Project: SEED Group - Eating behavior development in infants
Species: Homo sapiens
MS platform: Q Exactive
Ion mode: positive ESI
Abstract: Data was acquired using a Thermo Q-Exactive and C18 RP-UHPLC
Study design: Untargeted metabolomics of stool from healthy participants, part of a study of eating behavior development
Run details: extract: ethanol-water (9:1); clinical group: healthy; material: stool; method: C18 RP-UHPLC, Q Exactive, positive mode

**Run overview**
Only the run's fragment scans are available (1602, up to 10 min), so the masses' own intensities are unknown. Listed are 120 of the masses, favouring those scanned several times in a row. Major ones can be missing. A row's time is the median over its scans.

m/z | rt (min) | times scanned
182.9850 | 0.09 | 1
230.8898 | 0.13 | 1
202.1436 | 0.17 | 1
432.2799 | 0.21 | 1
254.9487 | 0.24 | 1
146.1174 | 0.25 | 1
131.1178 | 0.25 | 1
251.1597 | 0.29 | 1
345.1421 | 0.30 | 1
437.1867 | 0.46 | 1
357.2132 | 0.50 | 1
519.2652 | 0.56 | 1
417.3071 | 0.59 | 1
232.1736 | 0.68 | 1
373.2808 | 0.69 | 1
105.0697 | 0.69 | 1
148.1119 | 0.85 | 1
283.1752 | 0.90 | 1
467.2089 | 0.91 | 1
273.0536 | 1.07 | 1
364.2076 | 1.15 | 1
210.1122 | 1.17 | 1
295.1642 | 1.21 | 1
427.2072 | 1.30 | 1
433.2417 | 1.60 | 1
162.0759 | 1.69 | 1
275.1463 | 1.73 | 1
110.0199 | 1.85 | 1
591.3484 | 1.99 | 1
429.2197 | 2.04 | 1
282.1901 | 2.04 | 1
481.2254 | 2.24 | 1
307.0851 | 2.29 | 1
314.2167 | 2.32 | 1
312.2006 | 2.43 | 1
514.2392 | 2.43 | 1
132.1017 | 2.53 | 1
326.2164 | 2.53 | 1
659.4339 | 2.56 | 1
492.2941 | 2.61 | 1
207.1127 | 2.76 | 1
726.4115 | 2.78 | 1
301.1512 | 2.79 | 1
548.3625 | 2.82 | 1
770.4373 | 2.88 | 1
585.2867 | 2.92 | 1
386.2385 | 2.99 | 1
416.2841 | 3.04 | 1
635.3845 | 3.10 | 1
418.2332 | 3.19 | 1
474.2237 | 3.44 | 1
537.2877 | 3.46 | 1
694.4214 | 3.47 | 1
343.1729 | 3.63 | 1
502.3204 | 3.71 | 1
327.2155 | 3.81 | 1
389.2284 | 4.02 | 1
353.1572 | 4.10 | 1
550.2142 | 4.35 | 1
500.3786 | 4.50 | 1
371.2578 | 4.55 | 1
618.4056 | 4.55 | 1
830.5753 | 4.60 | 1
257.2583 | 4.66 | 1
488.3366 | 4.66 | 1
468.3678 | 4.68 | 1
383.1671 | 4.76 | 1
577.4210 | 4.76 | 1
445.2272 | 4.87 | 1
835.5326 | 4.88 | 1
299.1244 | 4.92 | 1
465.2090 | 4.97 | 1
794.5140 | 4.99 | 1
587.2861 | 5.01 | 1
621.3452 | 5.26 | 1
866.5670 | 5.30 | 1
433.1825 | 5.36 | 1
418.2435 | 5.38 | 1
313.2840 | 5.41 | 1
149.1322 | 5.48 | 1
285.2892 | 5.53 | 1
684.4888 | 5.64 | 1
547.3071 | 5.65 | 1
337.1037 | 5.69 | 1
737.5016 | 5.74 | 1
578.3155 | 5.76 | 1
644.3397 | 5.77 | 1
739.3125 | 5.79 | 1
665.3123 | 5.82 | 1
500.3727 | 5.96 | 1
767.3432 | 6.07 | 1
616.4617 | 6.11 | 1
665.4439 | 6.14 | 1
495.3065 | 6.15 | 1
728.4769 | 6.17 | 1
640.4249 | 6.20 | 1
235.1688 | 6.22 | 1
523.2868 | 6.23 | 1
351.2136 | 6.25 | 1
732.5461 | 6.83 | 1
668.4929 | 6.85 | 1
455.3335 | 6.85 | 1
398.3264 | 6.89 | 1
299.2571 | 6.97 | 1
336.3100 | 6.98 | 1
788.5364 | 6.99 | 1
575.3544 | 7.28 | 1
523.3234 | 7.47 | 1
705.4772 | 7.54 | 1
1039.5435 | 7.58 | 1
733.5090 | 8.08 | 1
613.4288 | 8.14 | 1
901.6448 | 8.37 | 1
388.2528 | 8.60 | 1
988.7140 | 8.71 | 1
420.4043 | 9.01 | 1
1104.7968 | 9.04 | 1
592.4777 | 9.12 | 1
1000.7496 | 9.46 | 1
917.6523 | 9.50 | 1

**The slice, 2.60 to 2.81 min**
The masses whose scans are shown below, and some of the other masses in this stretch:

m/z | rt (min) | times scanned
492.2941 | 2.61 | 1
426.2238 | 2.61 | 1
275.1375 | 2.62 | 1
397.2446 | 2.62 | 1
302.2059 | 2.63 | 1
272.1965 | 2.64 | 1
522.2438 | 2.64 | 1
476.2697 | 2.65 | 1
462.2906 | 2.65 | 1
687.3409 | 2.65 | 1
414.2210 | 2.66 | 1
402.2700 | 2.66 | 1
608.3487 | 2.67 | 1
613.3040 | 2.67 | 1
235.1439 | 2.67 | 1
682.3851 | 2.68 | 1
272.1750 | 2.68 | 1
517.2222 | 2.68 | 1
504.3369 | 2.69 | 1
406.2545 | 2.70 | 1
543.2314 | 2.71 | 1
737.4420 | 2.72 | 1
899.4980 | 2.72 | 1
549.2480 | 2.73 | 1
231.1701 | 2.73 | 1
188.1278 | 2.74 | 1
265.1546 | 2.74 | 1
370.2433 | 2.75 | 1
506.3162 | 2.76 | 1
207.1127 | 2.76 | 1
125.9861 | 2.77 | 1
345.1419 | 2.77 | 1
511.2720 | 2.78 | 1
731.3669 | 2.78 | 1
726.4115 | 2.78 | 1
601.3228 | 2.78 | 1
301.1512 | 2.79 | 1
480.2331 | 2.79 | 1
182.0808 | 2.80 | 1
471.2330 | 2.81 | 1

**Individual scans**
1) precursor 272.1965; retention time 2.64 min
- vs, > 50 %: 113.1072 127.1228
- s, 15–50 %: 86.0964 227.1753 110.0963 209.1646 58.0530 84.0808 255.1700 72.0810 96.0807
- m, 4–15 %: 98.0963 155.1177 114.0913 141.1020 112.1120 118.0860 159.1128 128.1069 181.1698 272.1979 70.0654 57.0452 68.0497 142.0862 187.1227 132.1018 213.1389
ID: Tentative composition C13H26N3O3+.
Assigned peaks:
- 57.0452 C2H5N2+
- 68.0497 C4H6N+
- 70.0654 C4H8N+
- 72.0810 C4H10N+
- 84.0808 C5H10N+ (C8H16N2O3 lost)
- 86.0964 C5H12N+ (C8H14N2O3 lost)
- 96.0807 C6H10N+ (C7H16N2O3 lost)
- 98.0963 C6H12N+ (C7H14N2O3 lost)
- 110.0963 C7H12N+ (C6H14N2O3 lost)
- 112.1120 C7H14N+ (C6H12N2O3 lost)
- 113.1072 C6H13N2+ (C7H13NO3 lost)
- 114.0913 C6H12NO+ (C7H14N2O2 lost)
- 118.0860 C5H12NO2+ (C8H14N2O lost)
- 127.1228 C7H15N2+ (C6H11NO3 lost)
- 128.1069 C7H14NO+ (C6H12N2O2 lost)
- 132.1018 C6H14NO2+ (C7H12N2O lost)
- 141.1020 C7H13N2O+ (C6H13NO2 lost)
- 142.0862 C7H12NO2+ (C6H14N2O lost)
- 155.1177 C8H15N2O+ (C5H11NO2 lost)
- 159.1128 C7H15N2O2+ (C6H11NO lost)
- 181.1698 C11H21N2+ (C2H5NO3 lost)
- 187.1227 C12H15N2+
- 209.1646 C12H21N2O+ (CH5NO2 lost)
- 227.1753 C12H23N2O2+ (CH3NO lost)
- 255.1700 C13H23N2O3+ (NH3 lost)
- 272.1979 C13H26N3O3+ (precursor)

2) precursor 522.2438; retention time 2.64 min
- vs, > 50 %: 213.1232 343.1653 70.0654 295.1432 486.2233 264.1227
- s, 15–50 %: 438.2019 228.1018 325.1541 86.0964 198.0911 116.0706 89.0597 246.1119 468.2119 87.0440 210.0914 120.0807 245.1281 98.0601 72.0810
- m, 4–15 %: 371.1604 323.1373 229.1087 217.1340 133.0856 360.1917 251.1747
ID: Ion C25H36N3O9+, likely [M+H]+ of C25H35N3O9; structure open. Class: Carboxylic acids and derivatives.
Assigned peaks:
- 70.0654 C4H8N+
- 72.0810 C4H10N+
- 86.0964 C5H12N+
- 87.0440 C4H7O2+
- 89.0597 C4H9O2+
- 98.0601 C5H8NO+
- 116.0706 C5H10NO2+
- 120.0807 C8H10N+
- 198.0911 C13H12NO+
- 210.0914 C14H12NO+
- 213.1232 C10H17N2O3+
- 217.1340 C13H17N2O+
- 228.1018 C14H14NO2+
- 229.1087 C14H15NO2+•
- 245.1281 C14H17N2O2+
- 246.1119 C14H16NO3+
- 251.1747 C14H23N2O2+
- 264.1227 C14H18NO4+
- 295.1432 C18H19N2O2+
- 323.1373 C16H21NO6+•
- 325.1541 C19H21N2O3+ (C6H15NO6 lost)
- 343.1653 C19H23N2O4+ (C6H13NO5 lost)
- 360.1917 C19H26N3O4+ (C6H10O5 lost)
- 371.1604 C20H23N2O5+ (C5H13NO4 lost)
- 438.2019 C24H28N3O5+
- 468.2119 C25H30N3O6+ (3 H2O lost)
- 486.2233 C25H32N3O7+ (2 H2O lost)
Chance of each structure for C25H35N3O9 [M+H]+:
- 0.14 O=C(CNC(Cc1ccccc1)C(=O)N1CCCC1C(=O)N1CCCC1C(=O)O)C(O)C(O)C(O)CO (in silico)
- 0.04 O=C(O)C1CCCN1C(=O)C1CCCN1C(=O)C(Cc1ccccc1)NCC1(O)OC(CO)C(O)C1O (in silico)
- 0.82 none of these

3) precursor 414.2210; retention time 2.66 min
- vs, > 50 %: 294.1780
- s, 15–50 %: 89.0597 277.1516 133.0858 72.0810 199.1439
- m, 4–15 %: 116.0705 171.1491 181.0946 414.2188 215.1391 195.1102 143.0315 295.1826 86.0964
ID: By mass alone: 171.1491 C9H19N2O+, 116.0705 C5H10NO2+, 89.0597 C4H9O2+, 72.0810 C4H10N+. Often a marker: 89.0597 (polyethylene glycol unit); isomers are possible.

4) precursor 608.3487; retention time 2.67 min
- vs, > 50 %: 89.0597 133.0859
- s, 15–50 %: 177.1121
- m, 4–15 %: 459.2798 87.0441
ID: Ion C25H54NO15+, likely [M+NH4]+ of C25H50O15; structure open.
Assigned peaks:
- 87.0441 C4H7O2+
- 89.0597 C4H9O2+
- 177.1121 C8H17O4+
- 459.2798 C20H43O11+ (C5H11NO4 lost)
Chance of each structure for C25H50O15 [M+NH4]+:
- 0.13 OCCOCCOCCOCCOCCOCCOCCOCCOCCOCCOC1OCC(O)C(O)C1O (in silico)
- 0.06 OCCOCCOCCOCCOCCOCCOCCOCCOCCOCCOC1OC(CO)C(O)C1O (in silico)
- 0.04 O=C(O)OCCOCCOCCOCCOCCOCCOCCOCCOCCOCCOCCOCCO
- 0.77 none of these

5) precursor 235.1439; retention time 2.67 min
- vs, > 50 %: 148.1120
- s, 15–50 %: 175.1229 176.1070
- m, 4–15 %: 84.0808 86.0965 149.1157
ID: The ion is C13H19N2O2+.
Assigned peaks:
- 84.0808 C5H10N+ (C8H9NO2 lost)
- 86.0965 C5H12N+ (C8H7NO2 lost)
- 148.1120 C10H14N+ (C3H5NO2 lost)
- 175.1229 C11H15N2+ (C2H4O2 lost)
- 176.1070 C11H14NO+ (C2H5NO lost)

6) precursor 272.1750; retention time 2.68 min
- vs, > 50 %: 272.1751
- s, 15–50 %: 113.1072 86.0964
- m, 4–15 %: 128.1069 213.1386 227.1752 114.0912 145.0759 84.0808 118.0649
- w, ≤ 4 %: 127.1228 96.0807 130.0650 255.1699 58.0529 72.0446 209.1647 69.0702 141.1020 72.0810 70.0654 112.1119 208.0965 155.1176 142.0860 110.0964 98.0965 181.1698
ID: Ranked ion formulas (unconfirmed): C16H22N3O+ 0.62. Top candidate: [M+H]+ of C16H21N3O. If C16H22N3O+: fragment formulas: 213.1386 C14H17N2+, 155.1176 C8H15N2O+, 145.0759 C9H9N2+, 141.1020 C7H13N2O+, 130.0650 C9H8N+, 128.1069 C7H14NO+, 127.1228 C7H15N2+, 118.0649 C8H8N+, 114.0912 C6H12NO+, 113.1072 C6H13N2+, 112.1119 C7H14N+, 110.0964 C7H12N+, 98.0965 C6H12N+, 96.0807 C6H10N+, 86.0964 C5H12N+, 84.0808 C5H10N+, 72.0810 C4H10N+, 72.0446 C3H6NO+, 70.0654 C4H8N+, 69.0702 C5H9+.

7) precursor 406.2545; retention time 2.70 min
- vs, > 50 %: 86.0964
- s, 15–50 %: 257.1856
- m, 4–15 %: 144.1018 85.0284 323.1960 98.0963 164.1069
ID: Tentative composition C18H36N3O7+.
Assigned peaks:
- 85.0284 C4H5O2+
- 86.0964 C5H12N+
- 98.0963 C6H12N+
- 144.1018 C7H14NO2+
- 164.1069 C10H14NO+
- 257.1856 C13H25N2O3+ (C5H11NO4 lost)
- 323.1960 C17H27N2O4+

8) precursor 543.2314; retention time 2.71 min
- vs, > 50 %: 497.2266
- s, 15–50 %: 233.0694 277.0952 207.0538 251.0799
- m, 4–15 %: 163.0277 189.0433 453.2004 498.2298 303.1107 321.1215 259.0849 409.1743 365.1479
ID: Tentative composition C26H36N2NaO9+. Another ion of the same compound would help confirm this.
Assigned peaks:
- 251.0799 C13H12N2NaO2+
- 259.0849 C15H12N2NaO+
- 277.0952 C15H14N2NaO2+
- 303.1107 C17H16N2NaO2+
- 321.1215 C17H18N2NaO3+
- 365.1479 C19H22N2NaO4+ (C7H14O5 lost)
- 497.2266 C25H34N2NaO7+ (CH2O2 lost)

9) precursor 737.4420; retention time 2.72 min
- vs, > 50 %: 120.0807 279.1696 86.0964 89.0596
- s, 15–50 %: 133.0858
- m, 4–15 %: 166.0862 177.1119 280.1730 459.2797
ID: By mass alone: 120.0807 C8H10N+, 89.0596 C4H9O2+, 86.0964 C5H12N+. Often a marker: 120.0807 (phenylalanine immonium), 89.0596 (polyethylene glycol unit), 86.0964 (leucine or isoleucine immonium); isomers are possible.

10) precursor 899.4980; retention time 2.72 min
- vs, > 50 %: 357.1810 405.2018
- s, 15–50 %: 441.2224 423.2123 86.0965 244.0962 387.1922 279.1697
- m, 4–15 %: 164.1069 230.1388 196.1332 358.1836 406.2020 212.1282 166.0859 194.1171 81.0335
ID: By mass alone: 164.1069 C10H14NO+, 86.0965 C5H12N+. Often a marker: 86.0965 (leucine or isoleucine immonium); isomers are possible.

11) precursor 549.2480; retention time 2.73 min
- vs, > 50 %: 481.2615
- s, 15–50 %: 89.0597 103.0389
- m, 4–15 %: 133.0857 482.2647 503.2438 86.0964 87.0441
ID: By mass alone: 103.0389 C4H7O3+, 89.0597 C4H9O2+, 86.0964 C5H12N+. Often a marker: 89.0597 (polyethylene glycol unit); isomers are possible.

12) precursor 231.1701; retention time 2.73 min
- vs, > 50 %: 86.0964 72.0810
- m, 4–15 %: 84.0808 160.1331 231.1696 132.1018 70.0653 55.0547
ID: Formula C11H22N2O3, ion [M+H]+. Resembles ValylIsoleucine (CCC(C)C(NC(=O)C(N)C(C)C)C(=O)O) but not peak for peak; possibly an isomer. Ambiguous: Leucylvaline (CC(C)CC(N)C(=O)NC(C(=O)O)C(C)C) fits too.
Assigned peaks:
- 55.0547 C4H7+ (C7H16N2O3 lost)
- 70.0653 C4H8N+ (C7H15NO3 lost)
- 72.0810 C4H10N+ (C7H13NO3 lost)
- 84.0808 C5H10N+ (C6H13NO3 lost)
- 86.0964 C5H12N+ (C6H11NO3 lost)
- 132.1018 C6H14NO2+ (C5H9NO lost)
- 231.1696 C11H23N2O3+ (precursor)

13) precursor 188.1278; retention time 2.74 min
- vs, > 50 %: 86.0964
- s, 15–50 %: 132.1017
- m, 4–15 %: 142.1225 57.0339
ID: Ion C9H18NO3+, likely [M+H]+ of C9H17NO3; structure open. Class: Carboxylic acids and derivatives.
Assigned peaks:
- 57.0339 C3H5O+ (C6H13NO2 lost)
- 86.0964 C5H12N+ (C4H6O3 lost)
- 132.1017 C6H14NO2+ (C3H4O lost)
- 142.1225 C8H16NO+ (CH2O2 lost)
Chance of each structure for C9H17NO3 [M+H]+:
- 0.22 4-methyl-2-(propanoylamino)pentanoic acid, CCC(=O)NC(CC(C)C)C(=O)O
- 0.78 none of these

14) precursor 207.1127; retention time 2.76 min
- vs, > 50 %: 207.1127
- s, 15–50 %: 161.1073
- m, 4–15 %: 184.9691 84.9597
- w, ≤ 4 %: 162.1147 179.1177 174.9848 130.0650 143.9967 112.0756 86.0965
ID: Ion C11H15N2O2+, likely [M+H]+ of C11H14N2O2; structure open.
Assigned peaks:
- 86.0965 C5H12N+ (C6H3NO2 lost)
- 112.0756 C6H10NO+ (C5H5NO lost)
- 130.0650 C9H8N+ (C2H7NO2 lost)
- 161.1073 C10H13N2+ (CH2O2 lost)
- 162.1147 C10H14N2+•
- 179.1177 C10H15N2O+ (CO lost)
- 207.1127 C11H15N2O2+ (precursor)

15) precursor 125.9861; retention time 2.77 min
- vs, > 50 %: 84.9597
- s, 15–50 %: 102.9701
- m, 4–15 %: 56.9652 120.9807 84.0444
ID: Probably not a sample metabolite as such: calcium adduct ion, CaC3H4NO2+.

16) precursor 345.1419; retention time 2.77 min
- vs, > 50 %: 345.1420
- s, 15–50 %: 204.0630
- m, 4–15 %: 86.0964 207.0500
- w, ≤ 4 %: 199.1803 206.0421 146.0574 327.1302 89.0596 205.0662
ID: Tentative composition C16H22N2NaO5+. Another ion of the same compound would help confirm this.
Assigned peaks:
- 86.0964 C5H12N+
- 89.0596 C4H9O2+
- 146.0574 C7H9NNaO+ (C9H13NO4 lost)
- 204.0630 C9H11NNaO3+ (C7H11NO2 lost)
- 206.0421 C8H9NNaO4+ (C8H13NO lost)
- 207.0500 C8H10NNaO4+•
- 327.1302 C16H20N2NaO4+ (H2O lost)
- 345.1420 C16H22N2NaO5+ (precursor)

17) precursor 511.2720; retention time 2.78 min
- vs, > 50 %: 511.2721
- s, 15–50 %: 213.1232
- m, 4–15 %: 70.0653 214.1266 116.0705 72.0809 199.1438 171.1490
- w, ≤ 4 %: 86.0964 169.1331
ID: By mass alone: 171.1490 C9H19N2O+, 116.0705 C5H10NO2+, 86.0964 C5H12N+, 72.0809 C4H10N+, 70.0653 C4H8N+. Often a marker: 70.0653 (proline immonium); isomers are possible.

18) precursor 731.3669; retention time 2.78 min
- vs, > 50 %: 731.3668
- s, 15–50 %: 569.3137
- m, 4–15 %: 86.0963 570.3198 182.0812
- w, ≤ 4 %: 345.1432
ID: Ranked ion formulas (unconfirmed): C45H51N2O7+ 0.08. Losses from the precursor: C6H10O5 to 569.3137. By mass alone: 86.0963 C5H12N+. Often a marker: 86.0963 (leucine or isoleucine immonium); isomers are possible.

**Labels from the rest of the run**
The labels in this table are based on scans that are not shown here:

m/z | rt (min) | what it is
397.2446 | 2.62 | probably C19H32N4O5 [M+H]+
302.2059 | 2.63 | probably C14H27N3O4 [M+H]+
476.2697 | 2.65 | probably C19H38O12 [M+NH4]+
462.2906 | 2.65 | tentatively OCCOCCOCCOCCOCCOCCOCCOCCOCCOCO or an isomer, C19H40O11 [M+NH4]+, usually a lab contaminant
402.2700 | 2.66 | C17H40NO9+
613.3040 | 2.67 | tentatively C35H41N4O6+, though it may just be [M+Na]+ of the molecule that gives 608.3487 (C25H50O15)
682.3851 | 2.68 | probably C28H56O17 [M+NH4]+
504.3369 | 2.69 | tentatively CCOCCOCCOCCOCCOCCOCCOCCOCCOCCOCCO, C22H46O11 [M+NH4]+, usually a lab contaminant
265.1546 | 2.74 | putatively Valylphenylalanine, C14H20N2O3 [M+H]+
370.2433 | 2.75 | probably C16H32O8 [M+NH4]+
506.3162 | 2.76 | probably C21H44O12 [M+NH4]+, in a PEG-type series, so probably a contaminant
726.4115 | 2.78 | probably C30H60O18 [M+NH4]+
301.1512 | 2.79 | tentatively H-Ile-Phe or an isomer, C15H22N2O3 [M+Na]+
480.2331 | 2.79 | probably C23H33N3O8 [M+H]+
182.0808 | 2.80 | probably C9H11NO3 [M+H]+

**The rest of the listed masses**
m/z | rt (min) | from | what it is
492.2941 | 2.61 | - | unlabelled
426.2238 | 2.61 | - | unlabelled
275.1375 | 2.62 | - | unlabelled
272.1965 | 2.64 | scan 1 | tentatively C13H26N3O3+
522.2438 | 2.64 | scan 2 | probably C25H35N3O9 [M+H]+
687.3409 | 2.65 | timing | probably [M+Na]+ of the molecule that gives 682.3851 (C28H56O17)
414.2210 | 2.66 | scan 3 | unlabelled
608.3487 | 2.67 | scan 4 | probably C25H50O15 [M+NH4]+
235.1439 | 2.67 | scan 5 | C13H19N2O2+
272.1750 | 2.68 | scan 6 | unlabelled
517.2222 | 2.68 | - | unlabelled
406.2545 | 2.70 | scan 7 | tentatively C18H36N3O7+
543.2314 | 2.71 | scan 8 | tentatively C26H36N2NaO9+
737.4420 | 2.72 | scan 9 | unlabelled
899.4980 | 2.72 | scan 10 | unlabelled
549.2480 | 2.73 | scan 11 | unlabelled
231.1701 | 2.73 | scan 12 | tentatively ValylIsoleucine or an isomer, C11H22N2O3 [M+H]+
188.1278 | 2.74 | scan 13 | probably C9H17NO3 [M+H]+
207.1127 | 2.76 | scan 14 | probably C11H14N2O2 [M+H]+
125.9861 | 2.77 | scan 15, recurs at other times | probably a calcium adduct ion (perhaps background, or a peak's tail)
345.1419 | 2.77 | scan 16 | tentatively C16H22N2NaO5+
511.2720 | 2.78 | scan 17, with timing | probably [M+Na]+ of the molecule that gives 506.3162 (C21H44O12), in a PEG-type series, so probably a contaminant
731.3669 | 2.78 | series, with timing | probably [M+Na]+ of the molecule that gives 726.4115 (C30H60O18)
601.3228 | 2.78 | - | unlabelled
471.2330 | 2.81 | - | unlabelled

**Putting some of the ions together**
- At 2.68 min, 2 masses probably come from one molecule, C28H56O17: 682.3851 [M+NH4]+ and 687.3409 [M+Na]+.
- At 2.76 min, 2 masses probably come from one molecule, C21H44O12, in a PEG-type series, so probably a contaminant: 506.3162 [M+NH4]+ and 511.2720 [M+Na]+.
- At 2.78 min, 2 masses probably come from one molecule, C30H60O18: 726.4115 [M+NH4]+ and 731.3669 [M+Na]+.